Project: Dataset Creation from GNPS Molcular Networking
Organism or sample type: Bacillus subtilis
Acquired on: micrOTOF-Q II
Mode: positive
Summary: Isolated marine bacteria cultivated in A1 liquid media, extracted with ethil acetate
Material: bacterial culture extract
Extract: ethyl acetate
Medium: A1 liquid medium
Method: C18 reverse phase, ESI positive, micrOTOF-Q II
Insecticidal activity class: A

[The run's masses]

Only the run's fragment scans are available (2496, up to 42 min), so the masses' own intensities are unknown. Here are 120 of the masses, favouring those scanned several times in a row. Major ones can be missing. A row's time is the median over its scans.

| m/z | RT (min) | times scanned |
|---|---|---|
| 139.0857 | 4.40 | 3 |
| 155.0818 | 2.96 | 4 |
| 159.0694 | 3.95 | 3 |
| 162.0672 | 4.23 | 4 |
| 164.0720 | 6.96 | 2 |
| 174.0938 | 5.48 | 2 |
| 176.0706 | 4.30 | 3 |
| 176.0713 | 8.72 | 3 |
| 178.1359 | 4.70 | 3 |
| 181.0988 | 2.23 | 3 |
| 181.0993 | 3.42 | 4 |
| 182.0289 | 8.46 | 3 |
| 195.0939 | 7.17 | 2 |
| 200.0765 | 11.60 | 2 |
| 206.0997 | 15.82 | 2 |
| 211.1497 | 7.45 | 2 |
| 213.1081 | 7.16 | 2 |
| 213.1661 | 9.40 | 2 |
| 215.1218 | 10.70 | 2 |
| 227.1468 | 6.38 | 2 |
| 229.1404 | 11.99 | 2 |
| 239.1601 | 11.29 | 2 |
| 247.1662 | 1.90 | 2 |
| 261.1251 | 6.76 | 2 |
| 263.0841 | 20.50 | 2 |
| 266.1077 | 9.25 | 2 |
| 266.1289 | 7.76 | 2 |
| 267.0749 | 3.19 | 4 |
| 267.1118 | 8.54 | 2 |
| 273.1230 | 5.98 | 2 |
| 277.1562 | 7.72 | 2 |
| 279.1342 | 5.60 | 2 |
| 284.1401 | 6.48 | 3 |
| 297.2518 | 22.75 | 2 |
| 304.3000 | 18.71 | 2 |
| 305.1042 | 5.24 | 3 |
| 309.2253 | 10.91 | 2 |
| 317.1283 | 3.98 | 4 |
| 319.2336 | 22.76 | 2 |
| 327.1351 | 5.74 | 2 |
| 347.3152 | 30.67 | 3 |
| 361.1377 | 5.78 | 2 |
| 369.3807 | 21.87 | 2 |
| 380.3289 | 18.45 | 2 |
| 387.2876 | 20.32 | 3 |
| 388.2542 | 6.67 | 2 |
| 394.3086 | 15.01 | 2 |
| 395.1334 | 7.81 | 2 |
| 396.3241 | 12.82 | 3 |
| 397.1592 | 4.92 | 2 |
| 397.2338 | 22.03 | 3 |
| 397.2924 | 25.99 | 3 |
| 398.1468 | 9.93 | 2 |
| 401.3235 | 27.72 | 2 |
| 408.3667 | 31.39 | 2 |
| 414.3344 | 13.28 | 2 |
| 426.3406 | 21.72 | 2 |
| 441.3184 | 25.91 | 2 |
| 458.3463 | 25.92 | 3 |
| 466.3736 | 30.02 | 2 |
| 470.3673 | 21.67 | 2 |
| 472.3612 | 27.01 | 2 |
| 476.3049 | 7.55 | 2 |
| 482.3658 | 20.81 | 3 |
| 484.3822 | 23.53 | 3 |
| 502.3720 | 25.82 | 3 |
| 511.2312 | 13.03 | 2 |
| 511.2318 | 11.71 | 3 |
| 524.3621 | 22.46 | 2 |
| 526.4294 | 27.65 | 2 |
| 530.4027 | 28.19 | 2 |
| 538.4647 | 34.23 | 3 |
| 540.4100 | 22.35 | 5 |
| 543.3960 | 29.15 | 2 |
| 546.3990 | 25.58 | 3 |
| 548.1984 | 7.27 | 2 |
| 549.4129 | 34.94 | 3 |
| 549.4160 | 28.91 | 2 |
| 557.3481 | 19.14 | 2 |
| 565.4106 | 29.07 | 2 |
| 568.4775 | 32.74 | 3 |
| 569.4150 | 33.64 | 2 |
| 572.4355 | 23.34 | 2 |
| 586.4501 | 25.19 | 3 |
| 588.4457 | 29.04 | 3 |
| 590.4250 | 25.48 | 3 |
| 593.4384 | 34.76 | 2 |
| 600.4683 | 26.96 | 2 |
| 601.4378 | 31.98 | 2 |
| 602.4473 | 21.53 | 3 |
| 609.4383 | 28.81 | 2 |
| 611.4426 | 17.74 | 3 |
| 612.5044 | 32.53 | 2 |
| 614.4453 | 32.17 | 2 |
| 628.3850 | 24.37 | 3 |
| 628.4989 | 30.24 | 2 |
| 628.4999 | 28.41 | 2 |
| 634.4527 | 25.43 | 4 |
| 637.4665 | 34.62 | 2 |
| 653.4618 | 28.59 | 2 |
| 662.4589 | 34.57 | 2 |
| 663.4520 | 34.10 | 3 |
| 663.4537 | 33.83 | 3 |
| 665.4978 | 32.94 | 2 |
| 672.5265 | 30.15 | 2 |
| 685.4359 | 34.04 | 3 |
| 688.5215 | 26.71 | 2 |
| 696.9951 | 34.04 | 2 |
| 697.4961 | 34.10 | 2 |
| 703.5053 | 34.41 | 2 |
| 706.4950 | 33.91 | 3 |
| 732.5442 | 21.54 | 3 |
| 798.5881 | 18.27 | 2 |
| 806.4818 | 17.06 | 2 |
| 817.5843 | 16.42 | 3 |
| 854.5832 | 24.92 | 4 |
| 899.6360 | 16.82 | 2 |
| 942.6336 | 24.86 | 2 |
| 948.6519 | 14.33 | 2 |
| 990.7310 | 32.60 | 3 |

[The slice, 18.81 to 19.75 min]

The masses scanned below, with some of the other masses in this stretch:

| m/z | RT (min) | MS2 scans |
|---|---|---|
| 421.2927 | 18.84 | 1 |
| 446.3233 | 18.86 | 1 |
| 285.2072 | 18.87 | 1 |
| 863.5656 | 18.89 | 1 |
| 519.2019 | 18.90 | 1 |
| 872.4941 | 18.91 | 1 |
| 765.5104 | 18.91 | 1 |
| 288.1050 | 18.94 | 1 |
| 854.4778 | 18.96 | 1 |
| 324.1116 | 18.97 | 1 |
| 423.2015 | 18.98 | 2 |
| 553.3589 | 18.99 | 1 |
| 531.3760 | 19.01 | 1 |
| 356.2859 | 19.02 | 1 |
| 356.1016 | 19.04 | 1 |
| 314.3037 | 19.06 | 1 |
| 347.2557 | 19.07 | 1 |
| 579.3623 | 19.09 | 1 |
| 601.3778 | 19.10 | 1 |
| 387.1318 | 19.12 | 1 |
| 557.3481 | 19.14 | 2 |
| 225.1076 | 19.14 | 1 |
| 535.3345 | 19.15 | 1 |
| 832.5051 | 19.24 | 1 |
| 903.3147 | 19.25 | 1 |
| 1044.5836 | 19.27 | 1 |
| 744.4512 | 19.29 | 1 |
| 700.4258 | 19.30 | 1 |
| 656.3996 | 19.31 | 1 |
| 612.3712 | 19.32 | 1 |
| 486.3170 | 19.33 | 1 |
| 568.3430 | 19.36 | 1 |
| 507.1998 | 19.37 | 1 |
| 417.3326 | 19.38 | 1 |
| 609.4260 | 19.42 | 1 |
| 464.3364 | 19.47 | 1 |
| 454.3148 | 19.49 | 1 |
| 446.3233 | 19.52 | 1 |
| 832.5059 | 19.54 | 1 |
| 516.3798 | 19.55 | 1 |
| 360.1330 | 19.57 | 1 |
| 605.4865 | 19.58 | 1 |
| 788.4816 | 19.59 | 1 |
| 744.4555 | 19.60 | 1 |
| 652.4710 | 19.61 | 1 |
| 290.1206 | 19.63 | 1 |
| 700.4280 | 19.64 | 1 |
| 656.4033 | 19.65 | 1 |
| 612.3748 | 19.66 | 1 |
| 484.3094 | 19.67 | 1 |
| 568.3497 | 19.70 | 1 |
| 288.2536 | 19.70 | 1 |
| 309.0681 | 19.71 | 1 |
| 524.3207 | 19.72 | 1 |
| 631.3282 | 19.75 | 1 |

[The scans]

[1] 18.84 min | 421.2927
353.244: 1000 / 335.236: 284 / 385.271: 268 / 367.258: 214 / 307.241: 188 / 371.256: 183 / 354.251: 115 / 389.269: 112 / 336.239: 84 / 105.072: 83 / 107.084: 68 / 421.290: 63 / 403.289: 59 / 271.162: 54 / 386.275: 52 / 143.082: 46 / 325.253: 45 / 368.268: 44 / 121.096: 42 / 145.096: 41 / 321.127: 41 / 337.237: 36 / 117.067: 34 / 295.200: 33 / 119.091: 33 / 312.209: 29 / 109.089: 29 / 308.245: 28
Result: Tentatively COC(=O)CCC(C)C1CCC2C3C(O)CC4CC(O)CCC4(C)C3CC(=O)C12C or a related isomer (C25H40O5, [M+H]+). Confidence 0.62.
Candidates for C25H40O5 [M+H]+, with the chance of each:
COC(=O)CCC(C)C1CCC2C3C(O)CC4CC(O)CCC4(C)C3CC(=O)C12C (0.38)
COC(=O)CCC(C)C1CCC2C3CCC4CC(O)CCC4(C)C3C(O)C(=O)C12C (0.07)
other (0.55)
Peaks:
421.290 = C25H41O5+ (precursor)
389.269 = C24H37O4+
385.271 = C25H37O3+
371.256 = C24H35O3+
367.258 = C25H35O2+
353.244 = C24H33O2+
335.236 = C24H31O+
325.253 = C23H33O+
307.241 = C23H31+
107.084 = C8H11+

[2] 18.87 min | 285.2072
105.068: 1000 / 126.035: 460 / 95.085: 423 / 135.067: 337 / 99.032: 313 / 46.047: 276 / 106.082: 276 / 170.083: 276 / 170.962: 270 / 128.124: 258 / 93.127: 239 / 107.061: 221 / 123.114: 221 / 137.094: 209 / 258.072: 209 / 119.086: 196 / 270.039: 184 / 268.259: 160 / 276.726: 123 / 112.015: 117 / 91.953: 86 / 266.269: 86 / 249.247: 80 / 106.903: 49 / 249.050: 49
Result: Ranked ion formulas (unconfirmed): C17H25N4+, score 0.08.

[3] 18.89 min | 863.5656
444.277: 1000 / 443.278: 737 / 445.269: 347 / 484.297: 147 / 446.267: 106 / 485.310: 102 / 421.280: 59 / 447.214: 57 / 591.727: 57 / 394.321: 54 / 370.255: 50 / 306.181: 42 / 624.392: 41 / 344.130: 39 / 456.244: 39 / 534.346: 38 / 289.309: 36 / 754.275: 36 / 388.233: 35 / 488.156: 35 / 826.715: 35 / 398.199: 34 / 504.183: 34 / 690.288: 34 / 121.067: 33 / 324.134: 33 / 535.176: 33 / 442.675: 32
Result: Comes out with scan 1, and the two masses fit one molecule, C25H40O5, as [M+H]+ there and [2M+Na]+ here. The ion is then C50H80NaO10+.

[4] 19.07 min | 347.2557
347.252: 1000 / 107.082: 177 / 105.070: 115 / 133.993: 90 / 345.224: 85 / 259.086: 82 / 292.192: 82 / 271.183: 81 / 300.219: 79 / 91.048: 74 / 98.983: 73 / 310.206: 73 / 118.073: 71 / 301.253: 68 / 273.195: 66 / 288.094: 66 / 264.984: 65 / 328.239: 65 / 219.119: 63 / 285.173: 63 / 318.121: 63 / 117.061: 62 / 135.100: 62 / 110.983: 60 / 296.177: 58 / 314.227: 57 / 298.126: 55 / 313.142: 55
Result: Small ions: 135.100 C6H15O3+.

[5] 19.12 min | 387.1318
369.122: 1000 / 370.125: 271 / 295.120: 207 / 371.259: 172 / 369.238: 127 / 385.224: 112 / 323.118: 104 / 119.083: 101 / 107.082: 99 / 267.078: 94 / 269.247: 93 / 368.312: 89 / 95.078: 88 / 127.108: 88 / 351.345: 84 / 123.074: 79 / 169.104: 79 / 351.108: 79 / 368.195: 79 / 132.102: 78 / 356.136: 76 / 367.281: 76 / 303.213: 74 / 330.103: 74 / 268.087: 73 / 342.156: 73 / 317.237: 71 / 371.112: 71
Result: The ion is best explained as C16H16FN8O3+.
Peaks:
369.122 = C16H14FN8O2+
351.108 = C16H12FN8O+
323.118 = C15H12FN8+
119.083 = C4H11N2O2+

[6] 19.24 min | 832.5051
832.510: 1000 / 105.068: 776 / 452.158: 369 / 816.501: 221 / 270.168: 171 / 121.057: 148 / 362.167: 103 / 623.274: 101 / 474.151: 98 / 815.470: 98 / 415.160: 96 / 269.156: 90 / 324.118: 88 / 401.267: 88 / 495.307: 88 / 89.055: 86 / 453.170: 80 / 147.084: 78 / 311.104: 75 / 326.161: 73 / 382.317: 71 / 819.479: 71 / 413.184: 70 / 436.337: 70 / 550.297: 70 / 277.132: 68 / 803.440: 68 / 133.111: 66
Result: Precursor loses NH3 to 815.470.

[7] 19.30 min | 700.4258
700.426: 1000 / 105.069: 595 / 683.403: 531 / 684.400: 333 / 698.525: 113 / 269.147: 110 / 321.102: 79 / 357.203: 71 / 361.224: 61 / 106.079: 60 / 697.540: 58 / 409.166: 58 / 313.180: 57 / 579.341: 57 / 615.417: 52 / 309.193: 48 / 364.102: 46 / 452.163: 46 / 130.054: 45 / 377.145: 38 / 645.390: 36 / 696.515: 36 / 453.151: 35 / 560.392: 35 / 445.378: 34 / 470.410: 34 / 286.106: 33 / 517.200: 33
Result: Ranked ion formulas (unconfirmed): C36H62NO12+, score 0.46.

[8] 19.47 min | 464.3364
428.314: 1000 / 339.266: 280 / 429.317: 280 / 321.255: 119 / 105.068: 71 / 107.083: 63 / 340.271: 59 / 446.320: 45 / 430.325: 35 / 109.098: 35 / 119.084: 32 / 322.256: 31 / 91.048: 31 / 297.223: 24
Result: Likely CC(CCC(=O)NCCC(=O)O)C1CCC2C3CCC4CC(O)CCC4(C)C3CC(O)C12C or a close isomer (C27H45NO5, [M+H]+). Confidence 0.74.
Peaks:
446.320 = C27H44NO4+
428.314 = C27H42NO3+
339.266 = C24H35O+
321.255 = C24H33+
105.068 = C8H9+

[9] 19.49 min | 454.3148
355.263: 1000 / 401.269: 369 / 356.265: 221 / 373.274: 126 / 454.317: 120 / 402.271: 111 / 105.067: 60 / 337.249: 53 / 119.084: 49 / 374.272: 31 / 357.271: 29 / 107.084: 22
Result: Likely formula C25H40O6 ([M+NH4]+, ion C25H44NO6+). Confidence 0.98.
Candidates for C25H40O6 [M+NH4]+, with the chance of each:
CC(CCC(=O)O)C1CCC2C3C(O)CC4CC(OC=O)CCC4(C)C3CC(O)C12C (in silico) (0.08)
CC(CC(C(=O)O)C(=O)O)C1CCC2C3CCC4CC(O)CCC4(C)C3CC(O)C12C (0.06)
other (0.86)
Peaks:
454.317 = C25H44NO6+ (precursor)
401.269 = C25H37O4+
373.274 = C24H37O3+
355.263 = C24H35O2+
337.249 = C24H33O+
119.084 = C9H11+

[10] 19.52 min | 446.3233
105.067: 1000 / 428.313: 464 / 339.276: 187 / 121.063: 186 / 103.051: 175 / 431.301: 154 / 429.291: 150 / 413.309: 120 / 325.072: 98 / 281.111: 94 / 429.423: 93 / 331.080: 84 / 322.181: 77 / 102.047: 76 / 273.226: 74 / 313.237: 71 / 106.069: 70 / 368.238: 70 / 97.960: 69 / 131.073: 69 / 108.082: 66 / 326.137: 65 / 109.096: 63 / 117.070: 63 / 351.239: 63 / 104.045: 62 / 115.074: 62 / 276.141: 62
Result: Ion formula probably C27H44NO4+. This scan alone may not settle the call.

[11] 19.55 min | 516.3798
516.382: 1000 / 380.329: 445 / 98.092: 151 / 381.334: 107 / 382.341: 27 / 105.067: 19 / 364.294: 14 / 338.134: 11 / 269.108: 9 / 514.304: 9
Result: Ion formula probably C35H50NO2+. Confidence 0.86.
Candidates for C35H49NO2 [M+H]+, with the chance of each:
CC1CCC2C(C)C3C(CC4C5CC=C6CC(OC(=O)Cc7ccccc7)CCC6(C)C5CCC43C)N2C1 (in silico) (0.08)
CC1CCC2C(C)C3CCC4C(CC5C4CC=C4CC(OC(=O)Cc6ccccc6)CCC45C)C3CN2C1 (in silico) (0.06)
other (0.86)
Peaks:
516.382 = C35H50NO2+ (precursor)
382.341 = C27H44N+
380.329 = C27H42N+

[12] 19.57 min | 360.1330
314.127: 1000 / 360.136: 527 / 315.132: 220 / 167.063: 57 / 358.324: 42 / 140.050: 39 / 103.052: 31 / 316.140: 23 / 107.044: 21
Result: Tentatively O=C(NC(Cc1ccccc1)C(=O)O)c1nccc2c1[nH]c1ccccc12 (C21H17N3O3, [M+H]+). Confidence 0.65. Likely class: Carboxylic acids and derivatives.
Candidates for C21H17N3O3 [M+H]+, with the chance of each:
O=C(NC(Cc1ccccc1)C(=O)O)c1nccc2c1[nH]c1ccccc12 (0.65)
O=C(NC(Cc1ccccc1)C(=O)O)c1cc2c(cn1)[nH]c1ccccc12 (0.04)
other (0.31)
Peaks:
360.136 = C21H18N3O3+ (precursor)
314.127 = C20H16N3O+

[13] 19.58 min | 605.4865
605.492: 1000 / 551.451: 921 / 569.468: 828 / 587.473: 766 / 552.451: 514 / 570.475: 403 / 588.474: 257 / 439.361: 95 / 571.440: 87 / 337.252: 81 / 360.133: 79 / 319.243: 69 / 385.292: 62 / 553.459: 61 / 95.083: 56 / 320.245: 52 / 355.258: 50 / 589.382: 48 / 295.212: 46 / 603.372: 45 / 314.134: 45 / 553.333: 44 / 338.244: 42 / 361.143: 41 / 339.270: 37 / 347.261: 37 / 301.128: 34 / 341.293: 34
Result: Likely formula C36H64N2O5 ([M+H]+, ion C36H65N2O5+). Confidence 0.83.
Peaks:
605.492 = C36H65N2O5+ (precursor)
587.473 = C36H63N2O4+
571.440 = C35H59N2O4+
569.468 = C36H61N2O3+
553.459 = C32H61N2O5+
551.451 = C36H59N2O2+
385.292 = C22H41O5+
355.258 = C19H35N2O4+

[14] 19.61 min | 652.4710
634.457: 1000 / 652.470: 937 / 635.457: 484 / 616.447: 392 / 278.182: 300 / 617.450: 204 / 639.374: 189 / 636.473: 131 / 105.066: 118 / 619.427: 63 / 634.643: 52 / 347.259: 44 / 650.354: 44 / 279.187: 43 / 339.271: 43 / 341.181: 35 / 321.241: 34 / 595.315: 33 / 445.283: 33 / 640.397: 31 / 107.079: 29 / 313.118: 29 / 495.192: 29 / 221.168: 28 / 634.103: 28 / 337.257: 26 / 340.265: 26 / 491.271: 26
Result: Ranked ion formulas (unconfirmed): C39H62N3O5+, score 0.09. Precursor loses H2O to 634.457, 2 H2O to 616.447.

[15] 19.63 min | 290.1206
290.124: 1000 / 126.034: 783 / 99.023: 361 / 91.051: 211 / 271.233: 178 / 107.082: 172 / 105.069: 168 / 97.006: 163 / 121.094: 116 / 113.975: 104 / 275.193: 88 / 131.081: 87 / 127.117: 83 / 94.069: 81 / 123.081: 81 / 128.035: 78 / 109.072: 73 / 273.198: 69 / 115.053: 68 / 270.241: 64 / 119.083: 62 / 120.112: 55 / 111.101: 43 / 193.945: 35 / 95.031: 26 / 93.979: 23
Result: Ranked ion formulas (unconfirmed): C10H21NNaO7+, score 0.17. Small ions: 120.112 C4H14N3O+.

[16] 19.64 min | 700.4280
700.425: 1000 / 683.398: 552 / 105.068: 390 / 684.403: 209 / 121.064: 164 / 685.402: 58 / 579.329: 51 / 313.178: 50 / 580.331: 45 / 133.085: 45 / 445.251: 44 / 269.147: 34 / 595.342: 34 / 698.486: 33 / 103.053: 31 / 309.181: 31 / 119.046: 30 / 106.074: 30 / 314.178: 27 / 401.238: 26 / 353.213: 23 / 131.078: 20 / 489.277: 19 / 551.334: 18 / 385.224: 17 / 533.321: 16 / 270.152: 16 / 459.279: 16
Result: Ranked ion formulas (unconfirmed): C36H62NO12+, score 0.52; C42H58N3O6+, score 0.13. Top candidate: [M+NH4]+ of C36H58O12. Under C36H62NO12+: fragments: 683.398 C36H59O12+, 595.342 C32H51O10+, 580.331 C27H50NO12+, 579.329 C28H51O12+, 401.238 C17H37O10+, 314.178 C12H28NO8+, 313.178 C20H25O3+, 309.181 C21H25O2+, 133.085 C6H13O3+, 121.064 C8H9O+, 105.068 C8H9+, 103.053 C8H7+. Precursor loses NH3 to 683.398.

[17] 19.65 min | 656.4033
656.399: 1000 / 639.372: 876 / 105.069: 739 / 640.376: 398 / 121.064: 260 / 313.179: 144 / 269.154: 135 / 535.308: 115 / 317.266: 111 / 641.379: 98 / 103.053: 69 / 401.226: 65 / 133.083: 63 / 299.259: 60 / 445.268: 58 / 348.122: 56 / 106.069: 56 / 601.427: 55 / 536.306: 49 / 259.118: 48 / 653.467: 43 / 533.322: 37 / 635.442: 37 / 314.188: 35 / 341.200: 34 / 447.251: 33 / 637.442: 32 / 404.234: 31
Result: Ranked ion formulas (unconfirmed): C34H58NO11+, score 0.25. Precursor loses NH3 to 639.372.

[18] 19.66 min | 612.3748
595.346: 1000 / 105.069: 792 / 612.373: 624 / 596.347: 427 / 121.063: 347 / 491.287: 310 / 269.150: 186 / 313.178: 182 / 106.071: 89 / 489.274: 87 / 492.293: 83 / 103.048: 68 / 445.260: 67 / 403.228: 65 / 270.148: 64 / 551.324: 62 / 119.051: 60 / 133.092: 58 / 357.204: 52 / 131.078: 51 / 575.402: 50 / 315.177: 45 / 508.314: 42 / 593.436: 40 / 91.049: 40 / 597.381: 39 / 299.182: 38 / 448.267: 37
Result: Ranked ion formulas (unconfirmed): C33H50N5O6+, score 0.16. Precursor loses NH3 to 595.346. Small ions: 103.048 C3H7N2O2+.

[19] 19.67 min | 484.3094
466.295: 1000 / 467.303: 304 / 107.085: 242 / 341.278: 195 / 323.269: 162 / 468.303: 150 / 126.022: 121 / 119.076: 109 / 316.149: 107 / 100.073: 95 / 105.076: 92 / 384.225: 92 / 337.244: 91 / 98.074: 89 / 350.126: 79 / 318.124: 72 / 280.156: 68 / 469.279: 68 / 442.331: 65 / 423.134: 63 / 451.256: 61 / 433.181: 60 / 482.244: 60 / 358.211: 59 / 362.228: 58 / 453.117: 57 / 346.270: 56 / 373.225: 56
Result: Likely Taurolithocholic acid, CC(CCC(=O)NCCS(=O)(=O)O)C1CCC2C3CCC4CC(O)CCC4(C)C3CCC12C or a close isomer (C26H45NO5S, [M+H]+). Confidence 0.89.
Candidates for C26H45NO5S [M+H]+, with the chance of each:
Taurolithocholic acid, CC(CCC(=O)NCCS(=O)(=O)O)C1CCC2C3CCC4CC(O)CCC4(C)C3CCC12C (0.35)
CC(CCC(=O)NCCS(=O)(=O)O)C1CCC2C3C(O)CC4CCCCC4(C)C3CCC12C (0.05)
other (0.60)
Peaks:
466.295 = C26H44NO4S+
362.228 = C21H32NO4+
341.278 = C24H37O+
323.269 = C24H35+
126.022 = C2H8NO3S+
107.085 = C8H11+

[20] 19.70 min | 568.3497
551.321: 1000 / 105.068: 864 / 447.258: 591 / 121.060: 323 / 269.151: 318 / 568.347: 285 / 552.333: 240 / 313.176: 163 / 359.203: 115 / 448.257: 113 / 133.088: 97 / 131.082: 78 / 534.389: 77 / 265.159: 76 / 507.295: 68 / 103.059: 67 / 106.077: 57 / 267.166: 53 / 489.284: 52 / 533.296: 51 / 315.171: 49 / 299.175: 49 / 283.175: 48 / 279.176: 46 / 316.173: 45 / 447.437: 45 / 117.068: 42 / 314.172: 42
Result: Precursor loses NH3 to 551.321.

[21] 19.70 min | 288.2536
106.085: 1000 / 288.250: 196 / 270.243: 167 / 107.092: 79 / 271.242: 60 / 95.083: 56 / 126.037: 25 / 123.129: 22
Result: Tentatively Lauryl diethanolamide, CCCCCCCCCCCC(=O)N(CCO)CCO or a related isomer (C16H33NO3, [M+H]+). This scan alone may not settle the call. Confidence 0.54.
Peaks:
288.250 = C16H34NO3+ (precursor)
270.243 = C16H32NO2+
106.085 = C4H12NO2+
95.083 = C7H11+

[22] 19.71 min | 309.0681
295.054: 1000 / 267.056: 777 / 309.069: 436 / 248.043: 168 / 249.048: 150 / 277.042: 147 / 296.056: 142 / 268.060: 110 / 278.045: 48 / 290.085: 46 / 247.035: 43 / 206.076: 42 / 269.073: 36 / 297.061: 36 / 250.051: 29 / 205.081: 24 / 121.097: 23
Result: Precursor loses CH4O to 277.042, C2H2O to 267.056, C2H4O2 to 249.048.

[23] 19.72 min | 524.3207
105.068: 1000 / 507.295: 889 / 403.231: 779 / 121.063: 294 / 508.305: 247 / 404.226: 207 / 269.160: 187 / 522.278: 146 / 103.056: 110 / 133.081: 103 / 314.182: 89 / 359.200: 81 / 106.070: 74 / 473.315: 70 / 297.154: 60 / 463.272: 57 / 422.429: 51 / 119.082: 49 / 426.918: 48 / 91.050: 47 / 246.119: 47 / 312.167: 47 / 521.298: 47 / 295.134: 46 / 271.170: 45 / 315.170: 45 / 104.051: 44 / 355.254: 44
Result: Precursor loses NH3 to 507.295.

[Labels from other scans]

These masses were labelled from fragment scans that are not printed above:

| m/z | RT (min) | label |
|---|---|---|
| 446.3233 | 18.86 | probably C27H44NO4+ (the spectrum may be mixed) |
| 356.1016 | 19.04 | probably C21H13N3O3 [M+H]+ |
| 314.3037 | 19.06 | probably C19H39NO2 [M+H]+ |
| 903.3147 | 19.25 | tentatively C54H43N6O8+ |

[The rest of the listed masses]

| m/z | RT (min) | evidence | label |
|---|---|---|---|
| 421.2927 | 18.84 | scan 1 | tentatively COC(=O)CCC(C)C1CCC2C3C(O)CC4CC(O)CCC4(C)C3CC(=O)C12C or an isomer, C25H40O5 [M+H]+ |
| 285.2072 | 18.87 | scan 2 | no label |
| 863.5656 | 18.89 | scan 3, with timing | probably [2M+Na]+ of the molecule that gives 421.2927 (C25H40O5) |
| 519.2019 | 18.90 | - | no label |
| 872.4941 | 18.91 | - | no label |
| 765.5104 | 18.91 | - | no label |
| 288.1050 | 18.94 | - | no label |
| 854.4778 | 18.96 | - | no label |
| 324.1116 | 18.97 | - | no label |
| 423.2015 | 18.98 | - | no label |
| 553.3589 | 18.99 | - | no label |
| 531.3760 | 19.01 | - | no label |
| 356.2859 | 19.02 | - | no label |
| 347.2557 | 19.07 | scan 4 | no label |
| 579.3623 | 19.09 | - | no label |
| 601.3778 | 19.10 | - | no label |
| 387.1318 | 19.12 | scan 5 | C16H16FN8O3+ |
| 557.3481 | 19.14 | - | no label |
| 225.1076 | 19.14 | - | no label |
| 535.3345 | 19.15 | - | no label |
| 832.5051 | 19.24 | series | probably an ethoxylated polymer, in a series 44.026 Da apart in neutral mass |
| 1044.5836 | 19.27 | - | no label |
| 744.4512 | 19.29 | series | probably an ethoxylated polymer, in a series 44.026 Da apart in neutral mass |
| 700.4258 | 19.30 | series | probably an ethoxylated polymer, in a series 44.026 Da apart in neutral mass |
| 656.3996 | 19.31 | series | probably an ethoxylated polymer, in a series 44.026 Da apart in neutral mass |
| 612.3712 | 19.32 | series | probably an ethoxylated polymer, in a series 44.026 Da apart in neutral mass |
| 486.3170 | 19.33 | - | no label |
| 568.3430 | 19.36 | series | probably an ethoxylated polymer, in a series 44.026 Da apart in neutral mass |
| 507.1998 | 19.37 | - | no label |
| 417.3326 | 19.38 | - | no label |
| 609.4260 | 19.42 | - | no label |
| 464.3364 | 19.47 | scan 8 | likely CC(CCC(=O)NCCC(=O)O)C1CCC2C3CCC4CC(O)CCC4(C)C3CC(O)C12C or an isomer, C27H45NO5 [M+H]+ |
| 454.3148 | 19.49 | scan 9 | probably C25H40O6 [M+NH4]+ |
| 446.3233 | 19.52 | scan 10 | tentatively C27H44NO4+ |
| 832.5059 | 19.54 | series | probably an ethoxylated polymer, in a series 44.026 Da apart in neutral mass |
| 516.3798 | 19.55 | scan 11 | tentatively C35H50NO2+ |
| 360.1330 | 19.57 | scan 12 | tentatively O=C(NC(Cc1ccccc1)C(=O)O)c1nccc2c1[nH]c1ccccc12, C21H17N3O3 [M+H]+ |
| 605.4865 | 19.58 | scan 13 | probably C36H64N2O5 [M+H]+ |
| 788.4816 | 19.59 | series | probably an ethoxylated polymer, in a series 44.026 Da apart in neutral mass |
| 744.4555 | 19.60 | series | probably an ethoxylated polymer, in a series 44.026 Da apart in neutral mass |
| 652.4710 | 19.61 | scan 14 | no label |
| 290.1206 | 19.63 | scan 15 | no label |
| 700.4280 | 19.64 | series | probably an ethoxylated polymer, in a series 44.026 Da apart in neutral mass |
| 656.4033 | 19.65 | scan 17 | no label |
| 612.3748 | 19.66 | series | probably an ethoxylated polymer, in a series 44.026 Da apart in neutral mass |
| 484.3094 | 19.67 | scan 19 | likely Taurolithocholic acid or an isomer, C26H45NO5S [M+H]+ |
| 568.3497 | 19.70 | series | probably an ethoxylated polymer, in a series 44.026 Da apart in neutral mass |
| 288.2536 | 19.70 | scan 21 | tentatively Lauryl diethanolamide or an isomer, C16H33NO3 [M+H]+, usually a lab contaminant |
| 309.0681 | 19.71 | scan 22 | no label |
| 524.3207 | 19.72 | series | probably an ethoxylated polymer, in a series 44.026 Da apart in neutral mass |
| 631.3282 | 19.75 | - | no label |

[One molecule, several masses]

- At 18.84 min, 2 masses probably come from one molecule, tentatively COC(=O)CCC(C)C1CCC2C3C(O)CC4CC(O)CCC4(C)C3CC(=O)C12C or an isomer (C25H40O5): 421.2927 [M+H]+ and 863.5656 [2M+Na]+.